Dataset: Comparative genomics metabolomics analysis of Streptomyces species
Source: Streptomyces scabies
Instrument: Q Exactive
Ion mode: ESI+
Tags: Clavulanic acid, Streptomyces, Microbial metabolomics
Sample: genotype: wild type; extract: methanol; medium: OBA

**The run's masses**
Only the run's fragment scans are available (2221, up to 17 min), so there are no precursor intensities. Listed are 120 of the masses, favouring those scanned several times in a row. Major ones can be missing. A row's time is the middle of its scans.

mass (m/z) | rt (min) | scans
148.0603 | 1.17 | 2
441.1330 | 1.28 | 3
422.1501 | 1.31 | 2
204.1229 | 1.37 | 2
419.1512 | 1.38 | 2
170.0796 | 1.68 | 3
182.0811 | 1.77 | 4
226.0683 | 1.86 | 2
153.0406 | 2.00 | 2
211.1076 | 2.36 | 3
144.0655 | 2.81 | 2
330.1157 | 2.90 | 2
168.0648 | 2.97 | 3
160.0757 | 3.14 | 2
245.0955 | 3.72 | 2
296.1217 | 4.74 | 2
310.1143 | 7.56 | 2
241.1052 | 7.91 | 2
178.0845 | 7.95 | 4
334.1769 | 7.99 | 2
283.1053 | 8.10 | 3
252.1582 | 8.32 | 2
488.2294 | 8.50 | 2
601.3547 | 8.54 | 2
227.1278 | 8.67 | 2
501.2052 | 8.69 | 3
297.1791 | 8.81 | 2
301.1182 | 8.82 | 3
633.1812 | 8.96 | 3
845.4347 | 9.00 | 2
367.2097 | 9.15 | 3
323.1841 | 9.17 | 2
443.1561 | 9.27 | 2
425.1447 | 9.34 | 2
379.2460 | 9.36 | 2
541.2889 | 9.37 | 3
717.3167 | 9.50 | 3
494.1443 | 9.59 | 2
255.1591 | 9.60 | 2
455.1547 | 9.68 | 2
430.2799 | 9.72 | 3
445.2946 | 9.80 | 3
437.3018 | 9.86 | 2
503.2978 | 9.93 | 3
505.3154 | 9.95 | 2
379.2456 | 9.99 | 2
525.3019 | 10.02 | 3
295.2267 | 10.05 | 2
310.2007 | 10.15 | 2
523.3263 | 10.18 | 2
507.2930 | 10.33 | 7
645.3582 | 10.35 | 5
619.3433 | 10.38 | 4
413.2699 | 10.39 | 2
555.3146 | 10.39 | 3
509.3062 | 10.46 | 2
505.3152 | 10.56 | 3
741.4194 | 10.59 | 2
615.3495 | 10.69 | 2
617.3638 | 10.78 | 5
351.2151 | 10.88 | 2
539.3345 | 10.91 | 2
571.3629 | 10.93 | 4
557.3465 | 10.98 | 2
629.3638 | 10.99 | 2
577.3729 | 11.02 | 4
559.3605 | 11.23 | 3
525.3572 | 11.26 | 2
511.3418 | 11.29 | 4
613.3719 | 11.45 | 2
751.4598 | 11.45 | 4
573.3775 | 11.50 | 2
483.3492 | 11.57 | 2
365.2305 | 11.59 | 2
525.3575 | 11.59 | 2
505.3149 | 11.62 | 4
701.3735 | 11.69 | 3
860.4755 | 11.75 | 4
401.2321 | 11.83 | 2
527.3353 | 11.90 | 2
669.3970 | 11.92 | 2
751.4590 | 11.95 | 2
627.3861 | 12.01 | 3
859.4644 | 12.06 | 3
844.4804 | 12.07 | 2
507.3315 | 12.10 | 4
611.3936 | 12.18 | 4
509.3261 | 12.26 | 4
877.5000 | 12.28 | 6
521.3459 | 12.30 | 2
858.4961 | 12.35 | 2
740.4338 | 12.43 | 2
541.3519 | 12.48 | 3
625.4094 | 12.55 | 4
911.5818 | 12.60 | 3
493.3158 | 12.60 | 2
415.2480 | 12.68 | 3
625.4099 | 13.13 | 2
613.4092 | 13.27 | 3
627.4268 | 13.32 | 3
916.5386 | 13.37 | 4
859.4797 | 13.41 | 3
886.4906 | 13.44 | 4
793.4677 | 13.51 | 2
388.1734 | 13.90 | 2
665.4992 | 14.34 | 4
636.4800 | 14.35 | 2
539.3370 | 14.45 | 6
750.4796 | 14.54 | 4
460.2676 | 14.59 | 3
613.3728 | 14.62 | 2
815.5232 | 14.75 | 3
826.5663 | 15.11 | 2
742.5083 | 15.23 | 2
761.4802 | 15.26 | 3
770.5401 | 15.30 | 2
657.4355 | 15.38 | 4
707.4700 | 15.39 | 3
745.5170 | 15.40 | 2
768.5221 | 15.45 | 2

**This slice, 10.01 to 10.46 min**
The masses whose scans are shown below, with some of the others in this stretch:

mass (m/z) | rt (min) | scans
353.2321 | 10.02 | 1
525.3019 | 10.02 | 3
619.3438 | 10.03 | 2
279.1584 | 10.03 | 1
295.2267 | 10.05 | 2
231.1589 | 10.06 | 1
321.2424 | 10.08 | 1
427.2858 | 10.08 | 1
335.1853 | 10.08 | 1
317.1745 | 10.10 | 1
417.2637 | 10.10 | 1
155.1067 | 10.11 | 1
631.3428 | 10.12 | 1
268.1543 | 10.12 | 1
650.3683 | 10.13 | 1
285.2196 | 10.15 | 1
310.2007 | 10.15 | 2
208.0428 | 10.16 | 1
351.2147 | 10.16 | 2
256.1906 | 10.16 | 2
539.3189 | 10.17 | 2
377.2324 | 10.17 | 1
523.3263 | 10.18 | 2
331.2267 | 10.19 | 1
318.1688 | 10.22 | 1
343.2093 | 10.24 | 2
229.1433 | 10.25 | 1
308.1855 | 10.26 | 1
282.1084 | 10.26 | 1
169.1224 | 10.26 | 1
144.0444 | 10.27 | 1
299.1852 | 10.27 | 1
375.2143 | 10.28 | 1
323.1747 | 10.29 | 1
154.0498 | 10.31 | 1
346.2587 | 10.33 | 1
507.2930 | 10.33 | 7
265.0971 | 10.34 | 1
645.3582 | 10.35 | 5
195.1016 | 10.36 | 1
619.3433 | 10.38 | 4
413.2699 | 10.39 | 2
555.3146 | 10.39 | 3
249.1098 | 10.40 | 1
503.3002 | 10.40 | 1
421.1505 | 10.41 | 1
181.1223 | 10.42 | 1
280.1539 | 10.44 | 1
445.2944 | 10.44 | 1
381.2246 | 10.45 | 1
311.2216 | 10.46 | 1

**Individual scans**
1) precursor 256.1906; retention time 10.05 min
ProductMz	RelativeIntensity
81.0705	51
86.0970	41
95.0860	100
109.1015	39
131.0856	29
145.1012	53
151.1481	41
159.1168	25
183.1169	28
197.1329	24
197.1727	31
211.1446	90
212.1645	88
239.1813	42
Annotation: The ion is C14H26NO3+.
Peak formulas, by exact mass:
- 81.0705 C6H9+
- 95.0860 C7H11+
- 109.1015 C8H13+
- 131.0856 C10H11+
- 145.1012 C11H13+
- 151.1481 C11H19+
- 159.1168 C12H15+
- 212.1645 C12H22NO2+ (loss of C2H4O)

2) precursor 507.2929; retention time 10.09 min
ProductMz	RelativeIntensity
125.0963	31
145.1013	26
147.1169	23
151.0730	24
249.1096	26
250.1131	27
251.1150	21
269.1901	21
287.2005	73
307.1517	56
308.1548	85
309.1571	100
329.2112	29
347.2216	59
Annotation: C26H44NaO8+; most likely C26H44O8 as [M+Na]+. No structure assigned. A better scan would help confirm this.
Peak formulas, by exact mass:
- 125.0963 C8H13O+
- 145.1013 C11H13+
- 147.1169 C11H15+
- 151.0730 C7H12NaO2+
- 249.1096 C12H18NaO4+
- 269.1901 C19H25O+
- 287.2005 C19H27O2+
- 307.1517 C15H24NaO5+
- 347.2216 C21H31O4+

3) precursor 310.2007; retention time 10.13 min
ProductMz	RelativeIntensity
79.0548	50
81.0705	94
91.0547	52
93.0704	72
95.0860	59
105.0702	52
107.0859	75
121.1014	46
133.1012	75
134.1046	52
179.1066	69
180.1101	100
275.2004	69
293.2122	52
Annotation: By mass alone: 133.1012 C10H13+, 121.1014 C9H13+, 107.0859 C8H11+, 105.0702 C8H9+, 95.0860 C7H11+, 93.0704 C7H9+, 91.0547 C7H7+, 81.0705 C6H9+, 79.0548 C6H7+. Often a marker: 91.0547 (benzyl or tropylium); isomers are possible. No formula scored well. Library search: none.

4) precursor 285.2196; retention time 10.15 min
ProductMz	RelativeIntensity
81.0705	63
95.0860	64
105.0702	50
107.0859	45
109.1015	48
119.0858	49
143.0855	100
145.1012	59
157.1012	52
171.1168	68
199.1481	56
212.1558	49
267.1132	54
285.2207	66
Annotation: By mass alone: 171.1168 C13H15+, 157.1012 C12H13+, 145.1012 C11H13+, 143.0855 C11H11+, 119.0858 C9H11+, 109.1015 C8H13+, 107.0859 C8H11+, 105.0702 C8H9+, 95.0860 C7H11+, 81.0705 C6H9+. No formula scored well. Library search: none.

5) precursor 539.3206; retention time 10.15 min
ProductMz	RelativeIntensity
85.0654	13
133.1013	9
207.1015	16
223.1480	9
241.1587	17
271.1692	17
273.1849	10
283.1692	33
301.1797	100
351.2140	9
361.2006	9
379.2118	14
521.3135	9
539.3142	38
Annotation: Precursor ion composition C29H47O9+; no structure assigned.
Peak formulas, by exact mass:
- 85.0654 C5H9O+
- 133.1013 C10H13+
- 207.1015 C12H15O3+
- 223.1480 C17H19+
- 241.1587 C17H21O+
- 271.1692 C18H23O2+
- 273.1849 C18H25O2+
- 283.1692 C19H23O2+
- 301.1797 C19H25O3+
- 361.2006 C21H29O5+
- 379.2118 C21H31O6+

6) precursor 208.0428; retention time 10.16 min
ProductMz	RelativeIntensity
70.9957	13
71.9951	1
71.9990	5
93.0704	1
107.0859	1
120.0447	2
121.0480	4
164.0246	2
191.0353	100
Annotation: Tentative composition C10H10NO2S+. Much of the strong signal is not assigned to this ion.

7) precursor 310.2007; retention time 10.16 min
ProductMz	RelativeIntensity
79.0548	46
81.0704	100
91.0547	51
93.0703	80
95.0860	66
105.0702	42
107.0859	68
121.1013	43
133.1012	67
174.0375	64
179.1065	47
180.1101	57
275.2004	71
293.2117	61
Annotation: By mass alone: 133.1012 C10H13+, 121.1013 C9H13+, 107.0859 C8H11+, 105.0702 C8H9+, 95.0860 C7H11+, 93.0703 C7H9+, 91.0547 C7H7+, 81.0704 C6H9+, 79.0548 C6H7+. Often a marker: 91.0547 (benzyl or tropylium); isomers are possible. No formula scored well. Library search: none.

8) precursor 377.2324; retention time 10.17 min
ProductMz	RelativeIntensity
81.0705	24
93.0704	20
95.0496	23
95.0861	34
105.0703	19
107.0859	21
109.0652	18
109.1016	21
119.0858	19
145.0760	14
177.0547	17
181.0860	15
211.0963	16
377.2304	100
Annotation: By mass alone: 145.0760 C9H9N2+, 119.0858 C9H11+, 109.1016 C8H13+, 109.0652 C7H9O+, 107.0859 C8H11+, 105.0703 C8H9+, 95.0861 C7H11+, 95.0496 C6H7O+, 93.0704 C7H9+. No formula scored well. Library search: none.

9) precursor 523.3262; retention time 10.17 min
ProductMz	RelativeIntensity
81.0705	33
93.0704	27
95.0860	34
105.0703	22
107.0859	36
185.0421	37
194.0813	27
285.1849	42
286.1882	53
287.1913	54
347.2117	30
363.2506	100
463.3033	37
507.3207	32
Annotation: By mass alone: 107.0859 C8H11+, 105.0703 C8H9+, 95.0860 C7H11+, 93.0704 C7H9+. No formula scored well. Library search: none.

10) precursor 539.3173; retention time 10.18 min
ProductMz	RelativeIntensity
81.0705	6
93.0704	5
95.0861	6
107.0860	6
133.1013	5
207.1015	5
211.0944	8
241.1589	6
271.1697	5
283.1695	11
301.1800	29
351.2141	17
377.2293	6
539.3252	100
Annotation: By mass alone: 133.1013 C10H13+, 107.0860 C8H11+, 95.0861 C7H11+, 93.0704 C7H9+. No formula scored well. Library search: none.

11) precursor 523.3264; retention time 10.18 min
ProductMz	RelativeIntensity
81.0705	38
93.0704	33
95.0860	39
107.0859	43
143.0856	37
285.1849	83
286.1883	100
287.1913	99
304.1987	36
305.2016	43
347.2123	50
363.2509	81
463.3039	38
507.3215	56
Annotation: By mass alone: 143.0856 C11H11+, 107.0859 C8H11+, 95.0860 C7H11+, 93.0704 C7H9+. No formula scored well. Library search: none.

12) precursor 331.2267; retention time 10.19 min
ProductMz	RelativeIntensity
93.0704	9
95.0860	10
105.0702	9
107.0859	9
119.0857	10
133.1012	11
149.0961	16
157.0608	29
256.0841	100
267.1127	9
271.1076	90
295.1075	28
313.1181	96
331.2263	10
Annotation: Tentative composition C21H31O3+. Much of the strong signal is not assigned to this ion.

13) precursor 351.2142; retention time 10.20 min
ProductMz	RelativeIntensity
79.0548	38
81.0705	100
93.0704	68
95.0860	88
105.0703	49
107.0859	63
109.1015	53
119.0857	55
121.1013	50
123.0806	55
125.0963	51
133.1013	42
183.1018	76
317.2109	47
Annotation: Tentative composition C18H32NaO5+.
Peak formulas, by exact mass:
- 79.0548 C6H7+
- 81.0705 C6H9+
- 93.0704 C7H9+
- 95.0860 C7H11+
- 105.0703 C8H9+
- 107.0859 C8H11+
- 109.1015 C8H13+
- 119.0857 C9H11+
- 121.1013 C9H13+
- 123.0806 C8H11O+
- 125.0963 C8H13O+
- 133.1013 C10H13+
- 183.1018 C10H15O3+

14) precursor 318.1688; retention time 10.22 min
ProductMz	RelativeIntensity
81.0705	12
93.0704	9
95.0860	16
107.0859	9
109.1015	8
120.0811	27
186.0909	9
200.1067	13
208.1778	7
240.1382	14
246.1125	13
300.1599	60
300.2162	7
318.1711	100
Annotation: Precursor loses H2O to 300.1599. By mass alone: 120.0811 C8H10N+, 109.1015 C8H13+, 107.0859 C8H11+, 95.0860 C7H11+, 93.0704 C7H9+, 81.0705 C6H9+. Often a marker: 120.0811 (phenylalanine immonium); isomers are possible. No formula scored well. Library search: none.

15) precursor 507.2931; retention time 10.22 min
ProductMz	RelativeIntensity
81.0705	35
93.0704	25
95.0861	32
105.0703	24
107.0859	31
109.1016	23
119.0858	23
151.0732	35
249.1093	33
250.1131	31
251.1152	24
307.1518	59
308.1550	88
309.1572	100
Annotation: By mass alone: 119.0858 C9H11+, 109.1016 C8H13+, 107.0859 C8H11+, 105.0703 C8H9+, 95.0861 C7H11+, 93.0704 C7H9+. No formula scored well. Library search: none.

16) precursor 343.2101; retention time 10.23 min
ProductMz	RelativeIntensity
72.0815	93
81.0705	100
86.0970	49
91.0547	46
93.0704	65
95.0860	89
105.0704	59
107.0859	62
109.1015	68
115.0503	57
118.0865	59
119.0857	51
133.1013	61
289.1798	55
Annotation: Precursor loses 3 H2O to 289.1798. By mass alone: 133.1013 C10H13+, 119.0857 C9H11+, 118.0865 C5H12NO2+, 115.0503 C4H7N2O2+, 109.1015 C8H13+, 107.0859 C8H11+, 105.0704 C8H9+, 95.0860 C7H11+, 93.0704 C7H9+, 91.0547 C7H7+, 86.0970 C5H12N+, 81.0705 C6H9+. Often a marker: 91.0547 (benzyl or tropylium), 86.0970 (leucine or isoleucine immonium); isomers are possible. No formula scored well. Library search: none.

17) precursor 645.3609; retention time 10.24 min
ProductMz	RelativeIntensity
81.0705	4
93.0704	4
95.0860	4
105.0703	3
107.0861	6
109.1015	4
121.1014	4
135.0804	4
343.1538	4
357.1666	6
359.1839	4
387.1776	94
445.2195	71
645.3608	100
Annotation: By mass alone: 107.0861 C8H11+. No formula scored well. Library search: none.

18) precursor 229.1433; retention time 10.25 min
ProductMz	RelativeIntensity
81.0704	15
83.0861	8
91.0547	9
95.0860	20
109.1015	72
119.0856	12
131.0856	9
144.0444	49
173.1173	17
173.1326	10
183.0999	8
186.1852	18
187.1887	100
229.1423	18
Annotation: Tentative composition C12H21O4+.

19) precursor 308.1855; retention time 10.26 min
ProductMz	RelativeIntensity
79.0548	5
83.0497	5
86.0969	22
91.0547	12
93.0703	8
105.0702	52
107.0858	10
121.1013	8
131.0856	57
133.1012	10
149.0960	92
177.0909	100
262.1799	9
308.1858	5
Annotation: Neutral formula C17H25NO4 ([M+H]+); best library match C-7-methyl substituted CFA-Ile, SMILES CCC(C)C(NC(=O)C1=CC(C)CC2C(=O)CCC12)C(=O)O. No standard was run, so an isomer is possible.
Peak formulas, by exact mass:
- 79.0548 C6H7+
- 83.0497 C5H7O+
- 86.0969 C5H12N+
- 91.0547 C7H7+
- 93.0703 C7H9+
- 105.0702 C8H9+
- 107.0858 C8H11+
- 121.1013 C9H13+
- 131.0856 C10H11+
- 133.1012 C10H13+
- 149.0960 C10H13O+
- 177.0909 C11H13O2+
- 262.1799 C16H24NO2+ (loss of CH2O2)
- 308.1858 precursor

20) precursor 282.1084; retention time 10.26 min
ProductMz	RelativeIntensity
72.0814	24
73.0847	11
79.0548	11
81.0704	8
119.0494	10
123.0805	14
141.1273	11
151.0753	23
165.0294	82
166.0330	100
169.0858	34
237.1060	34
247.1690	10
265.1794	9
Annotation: By mass alone: 165.0294 C7H5N2O3+, 141.1273 C9H17O+, 123.0805 C8H11O+, 81.0704 C6H9+, 79.0548 C6H7+. No formula scored well. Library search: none.

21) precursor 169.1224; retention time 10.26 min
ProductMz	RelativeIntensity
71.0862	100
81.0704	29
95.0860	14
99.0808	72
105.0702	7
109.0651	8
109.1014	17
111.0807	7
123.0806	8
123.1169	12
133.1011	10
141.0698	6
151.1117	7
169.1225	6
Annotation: C10H17O2+; most likely C10H16O2 as [M+H]+. No structure assigned.
Peak formulas, by exact mass:
- 71.0862 C5H11+ (loss of C5H6O2)
- 81.0704 C6H9+ (loss of C4H8O2)
- 95.0860 C7H11+ (loss of C3H6O2)
- 99.0808 C6H11O+ (loss of C4H6O)
- 105.0702 C8H9+
- 109.0651 C7H9O+ (loss of C3H8O)
- 109.1014 C8H13+ (loss of C2H4O2)
- 111.0807 C7H11O+ (loss of C3H6O)
- 123.0806 C8H11O+ (loss of C2H6O)
- 123.1169 C9H15+ (loss of CH2O2)
- 133.1011 C10H13+ (loss of 2 H2O)
- 151.1117 C10H15O+ (loss of H2O)
- 169.1225 precursor

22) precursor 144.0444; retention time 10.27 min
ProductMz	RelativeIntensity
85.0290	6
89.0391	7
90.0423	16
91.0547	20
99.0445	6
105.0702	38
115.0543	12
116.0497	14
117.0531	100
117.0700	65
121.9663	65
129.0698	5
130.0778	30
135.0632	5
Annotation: The ion is C9H6NO+. This ion alone may not settle the call. Much of the strong signal is not assigned to this ion.

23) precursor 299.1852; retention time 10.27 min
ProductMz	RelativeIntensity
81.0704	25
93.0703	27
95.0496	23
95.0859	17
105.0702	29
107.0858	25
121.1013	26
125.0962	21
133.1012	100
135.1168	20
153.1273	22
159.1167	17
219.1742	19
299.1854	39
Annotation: The ion is C16H27O5+.
Peak formulas, by exact mass:
- 81.0704 C6H9+
- 93.0703 C7H9+
- 95.0496 C6H7O+
- 95.0859 C7H11+
- 105.0702 C8H9+
- 107.0858 C8H11+
- 121.1013 C9H13+
- 125.0962 C8H13O+
- 133.1012 C10H13+
- 135.1168 C10H15+
- 153.1273 C10H17O+
- 159.1167 C12H15+
- 219.1742 C15H23O+ (loss of CH4O4)
- 299.1854 precursor

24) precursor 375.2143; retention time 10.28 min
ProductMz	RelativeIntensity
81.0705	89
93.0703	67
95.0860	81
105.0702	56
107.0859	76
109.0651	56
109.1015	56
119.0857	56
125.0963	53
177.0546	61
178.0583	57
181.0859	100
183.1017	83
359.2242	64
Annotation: Tentative composition C20H32NaO5+.
Peak formulas, by exact mass:
- 81.0705 C6H9+
- 93.0703 C7H9+
- 95.0860 C7H11+
- 105.0702 C8H9+
- 107.0859 C8H11+
- 109.0651 C7H9O+
- 109.1015 C8H13+
- 119.0857 C9H11+
- 125.0963 C8H13O+
- 177.0546 C10H9O3+
- 181.0859 C10H13O3+
- 183.1017 C10H15O3+

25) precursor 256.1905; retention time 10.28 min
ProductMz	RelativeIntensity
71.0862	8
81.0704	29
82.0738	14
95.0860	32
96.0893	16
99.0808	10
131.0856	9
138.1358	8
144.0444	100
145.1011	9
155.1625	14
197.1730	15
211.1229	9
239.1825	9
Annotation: Tentative composition C14H26NO3+. Much of the strong signal is not assigned to this ion.

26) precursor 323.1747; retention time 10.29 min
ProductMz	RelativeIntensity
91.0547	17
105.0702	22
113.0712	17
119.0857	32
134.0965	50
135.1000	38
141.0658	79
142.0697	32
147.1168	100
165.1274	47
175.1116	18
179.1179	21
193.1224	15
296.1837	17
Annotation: By mass alone: 165.1274 C11H17O+, 147.1168 C11H15+, 141.0658 C6H9N2O2+, 134.0965 C9H12N+, 119.0857 C9H11+, 113.0712 C5H9N2O+, 105.0702 C8H9+, 91.0547 C7H7+. Often a marker: 91.0547 (benzyl or tropylium); isomers are possible. Formula candidates: C20H23N2O2+, score 0.12. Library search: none.

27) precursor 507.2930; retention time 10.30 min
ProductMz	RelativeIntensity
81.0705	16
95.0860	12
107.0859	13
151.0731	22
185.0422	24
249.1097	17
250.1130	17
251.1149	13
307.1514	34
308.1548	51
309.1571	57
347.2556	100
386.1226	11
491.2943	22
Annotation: By mass alone: 107.0859 C8H11+, 95.0860 C7H11+, 81.0705 C6H9+. No formula scored well. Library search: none.

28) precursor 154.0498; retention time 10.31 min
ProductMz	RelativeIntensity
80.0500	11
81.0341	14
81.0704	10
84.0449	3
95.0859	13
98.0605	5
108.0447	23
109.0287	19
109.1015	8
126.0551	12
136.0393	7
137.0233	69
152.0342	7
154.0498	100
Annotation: C7H8NO3+; most likely C7H7NO3 as [M+H]+. No structure assigned.
Peak formulas, by exact mass:
- 80.0500 C5H6N+ (loss of C2H2O3)
- 81.0341 C5H5O+ (loss of C2H3NO2)
- 98.0605 C5H8NO+ (loss of C2O2)
- 108.0447 C6H6NO+ (loss of CH2O2)
- 109.0287 C6H5O2+ (loss of CH3NO)
- 126.0551 C6H8NO2+ (loss of CO)
- 136.0393 C7H6NO2+ (loss of H2O)
- 137.0233 C7H5O3+ (loss of NH3)
- 154.0498 precursor

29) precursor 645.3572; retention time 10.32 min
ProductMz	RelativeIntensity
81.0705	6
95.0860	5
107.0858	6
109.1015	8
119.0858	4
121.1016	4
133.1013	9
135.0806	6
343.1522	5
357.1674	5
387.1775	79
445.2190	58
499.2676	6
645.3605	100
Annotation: By mass alone: 135.0806 C9H11O+, 133.1013 C10H13+, 121.1016 C9H13+, 109.1015 C8H13+, 107.0858 C8H11+, 95.0860 C7H11+. No formula scored well. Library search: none.

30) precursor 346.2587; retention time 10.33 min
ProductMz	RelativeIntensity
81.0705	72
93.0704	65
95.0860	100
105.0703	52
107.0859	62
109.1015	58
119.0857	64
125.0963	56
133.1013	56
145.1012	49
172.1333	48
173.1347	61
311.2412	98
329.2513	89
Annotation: Tentative composition C18H36NO5+.
Peak formulas, by exact mass:
- 81.0705 C6H9+
- 93.0704 C7H9+
- 95.0860 C7H11+
- 105.0703 C8H9+
- 107.0859 C8H11+
- 109.1015 C8H13+
- 119.0857 C9H11+
- 125.0963 C8H13O+
- 133.1013 C10H13+
- 145.1012 C11H13+
- 172.1333 C9H18NO2+

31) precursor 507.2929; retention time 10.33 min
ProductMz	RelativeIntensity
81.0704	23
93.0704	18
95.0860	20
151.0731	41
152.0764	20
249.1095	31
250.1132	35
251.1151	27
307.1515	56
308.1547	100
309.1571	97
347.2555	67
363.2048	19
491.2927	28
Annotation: By mass alone: 95.0860 C7H11+, 93.0704 C7H9+, 81.0704 C6H9+. No formula scored well. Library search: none.

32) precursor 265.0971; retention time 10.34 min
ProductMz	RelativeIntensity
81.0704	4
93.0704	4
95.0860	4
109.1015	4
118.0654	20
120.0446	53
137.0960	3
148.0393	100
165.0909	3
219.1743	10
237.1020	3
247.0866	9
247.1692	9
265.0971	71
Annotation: C16H13N2O2+; most likely C16H12N2O2 as [M+H]+. No structure assigned.
Peak formulas, by exact mass:
- 118.0654 C8H8N+
- 120.0446 C7H6NO+
- 148.0393 C8H6NO2+
- 247.0866 C16H11N2O+ (loss of H2O)
- 265.0971 precursor
Ranked candidates for C16H12N2O2 [M+H]+:
- 0.45 O=C1Nc2ccccc2C(=O)N2c3ccccc3CC12
- 0.04 2-hydroxy-2-(1H-indol-3-yl)-1H-indol-3-one, O=C1c2ccccc2NC1(O)c1c[nH]c2ccccc12
- 0.51 other

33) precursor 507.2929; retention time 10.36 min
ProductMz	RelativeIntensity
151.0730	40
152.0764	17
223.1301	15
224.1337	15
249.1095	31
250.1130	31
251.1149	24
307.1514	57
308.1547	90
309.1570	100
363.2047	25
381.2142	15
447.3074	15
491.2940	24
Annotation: No formula scored well. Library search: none.

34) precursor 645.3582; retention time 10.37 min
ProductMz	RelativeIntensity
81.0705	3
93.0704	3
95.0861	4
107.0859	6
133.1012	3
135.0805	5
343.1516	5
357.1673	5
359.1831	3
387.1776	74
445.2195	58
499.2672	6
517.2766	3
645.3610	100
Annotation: By mass alone: 135.0805 C9H11O+, 107.0859 C8H11+. No formula scored well. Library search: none.

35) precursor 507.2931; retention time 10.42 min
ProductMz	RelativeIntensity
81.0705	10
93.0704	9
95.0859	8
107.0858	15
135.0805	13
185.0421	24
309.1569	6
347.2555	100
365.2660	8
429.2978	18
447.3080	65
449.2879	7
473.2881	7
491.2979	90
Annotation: By mass alone: 135.0805 C9H11O+, 107.0858 C8H11+, 95.0859 C7H11+, 93.0704 C7H9+, 81.0705 C6H9+. Formula candidates: C26H44NaO8+, score 0.09. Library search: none.

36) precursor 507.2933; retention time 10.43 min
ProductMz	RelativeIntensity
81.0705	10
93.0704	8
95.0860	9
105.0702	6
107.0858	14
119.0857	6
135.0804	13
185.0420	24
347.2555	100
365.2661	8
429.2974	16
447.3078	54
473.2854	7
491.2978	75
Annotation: By mass alone: 135.0804 C9H11O+, 119.0857 C9H11+, 107.0858 C8H11+, 105.0702 C8H9+, 95.0860 C7H11+, 93.0704 C7H9+, 81.0705 C6H9+. Formula candidates: C26H44NaO8+, score 0.13. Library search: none.

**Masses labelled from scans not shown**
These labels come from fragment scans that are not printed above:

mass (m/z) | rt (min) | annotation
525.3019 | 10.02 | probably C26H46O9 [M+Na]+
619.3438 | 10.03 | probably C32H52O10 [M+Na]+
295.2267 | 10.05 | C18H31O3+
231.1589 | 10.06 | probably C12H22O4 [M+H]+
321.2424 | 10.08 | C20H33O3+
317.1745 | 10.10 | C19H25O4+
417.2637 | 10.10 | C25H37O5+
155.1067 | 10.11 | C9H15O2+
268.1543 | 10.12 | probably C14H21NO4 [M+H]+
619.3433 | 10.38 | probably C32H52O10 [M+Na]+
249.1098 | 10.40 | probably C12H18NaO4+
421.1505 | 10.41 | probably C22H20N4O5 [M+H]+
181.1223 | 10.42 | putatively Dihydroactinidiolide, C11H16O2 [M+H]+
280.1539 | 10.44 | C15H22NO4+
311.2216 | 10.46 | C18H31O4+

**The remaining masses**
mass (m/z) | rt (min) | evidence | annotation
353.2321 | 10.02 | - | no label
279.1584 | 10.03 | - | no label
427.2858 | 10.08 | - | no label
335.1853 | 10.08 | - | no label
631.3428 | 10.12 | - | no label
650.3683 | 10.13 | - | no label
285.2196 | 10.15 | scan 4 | no label
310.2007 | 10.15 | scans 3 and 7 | no label
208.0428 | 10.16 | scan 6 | tentatively C10H10NO2S+ (the spectrum may be mixed)
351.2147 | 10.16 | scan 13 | tentatively C18H32NaO5+
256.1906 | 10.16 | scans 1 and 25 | C14H26NO3+
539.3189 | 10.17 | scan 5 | C29H47O9+
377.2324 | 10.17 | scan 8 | no label
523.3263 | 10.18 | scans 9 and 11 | no label
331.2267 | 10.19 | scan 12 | tentatively C21H31O3+ (the spectrum may be mixed)
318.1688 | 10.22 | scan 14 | no label
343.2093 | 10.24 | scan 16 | no label
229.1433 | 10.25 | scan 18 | tentatively C12H21O4+
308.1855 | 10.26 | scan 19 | putatively C-7-methyl substituted CFA-Ile or an isomer, C17H25NO4 [M+H]+
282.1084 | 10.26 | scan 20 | no label
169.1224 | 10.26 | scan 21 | probably C10H16O2 [M+H]+
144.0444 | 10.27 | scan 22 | probably C9H6NO+ (the spectrum may be mixed)
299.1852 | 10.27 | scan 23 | C16H27O5+
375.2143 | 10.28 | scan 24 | tentatively C20H32NaO5+
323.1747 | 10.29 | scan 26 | no label
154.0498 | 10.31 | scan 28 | probably C7H7NO3 [M+H]+
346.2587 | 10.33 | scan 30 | tentatively C18H36NO5+
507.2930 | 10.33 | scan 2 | probably C26H44O8 [M+Na]+
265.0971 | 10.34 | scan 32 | probably C16H12N2O2 [M+H]+
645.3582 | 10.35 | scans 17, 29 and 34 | no label
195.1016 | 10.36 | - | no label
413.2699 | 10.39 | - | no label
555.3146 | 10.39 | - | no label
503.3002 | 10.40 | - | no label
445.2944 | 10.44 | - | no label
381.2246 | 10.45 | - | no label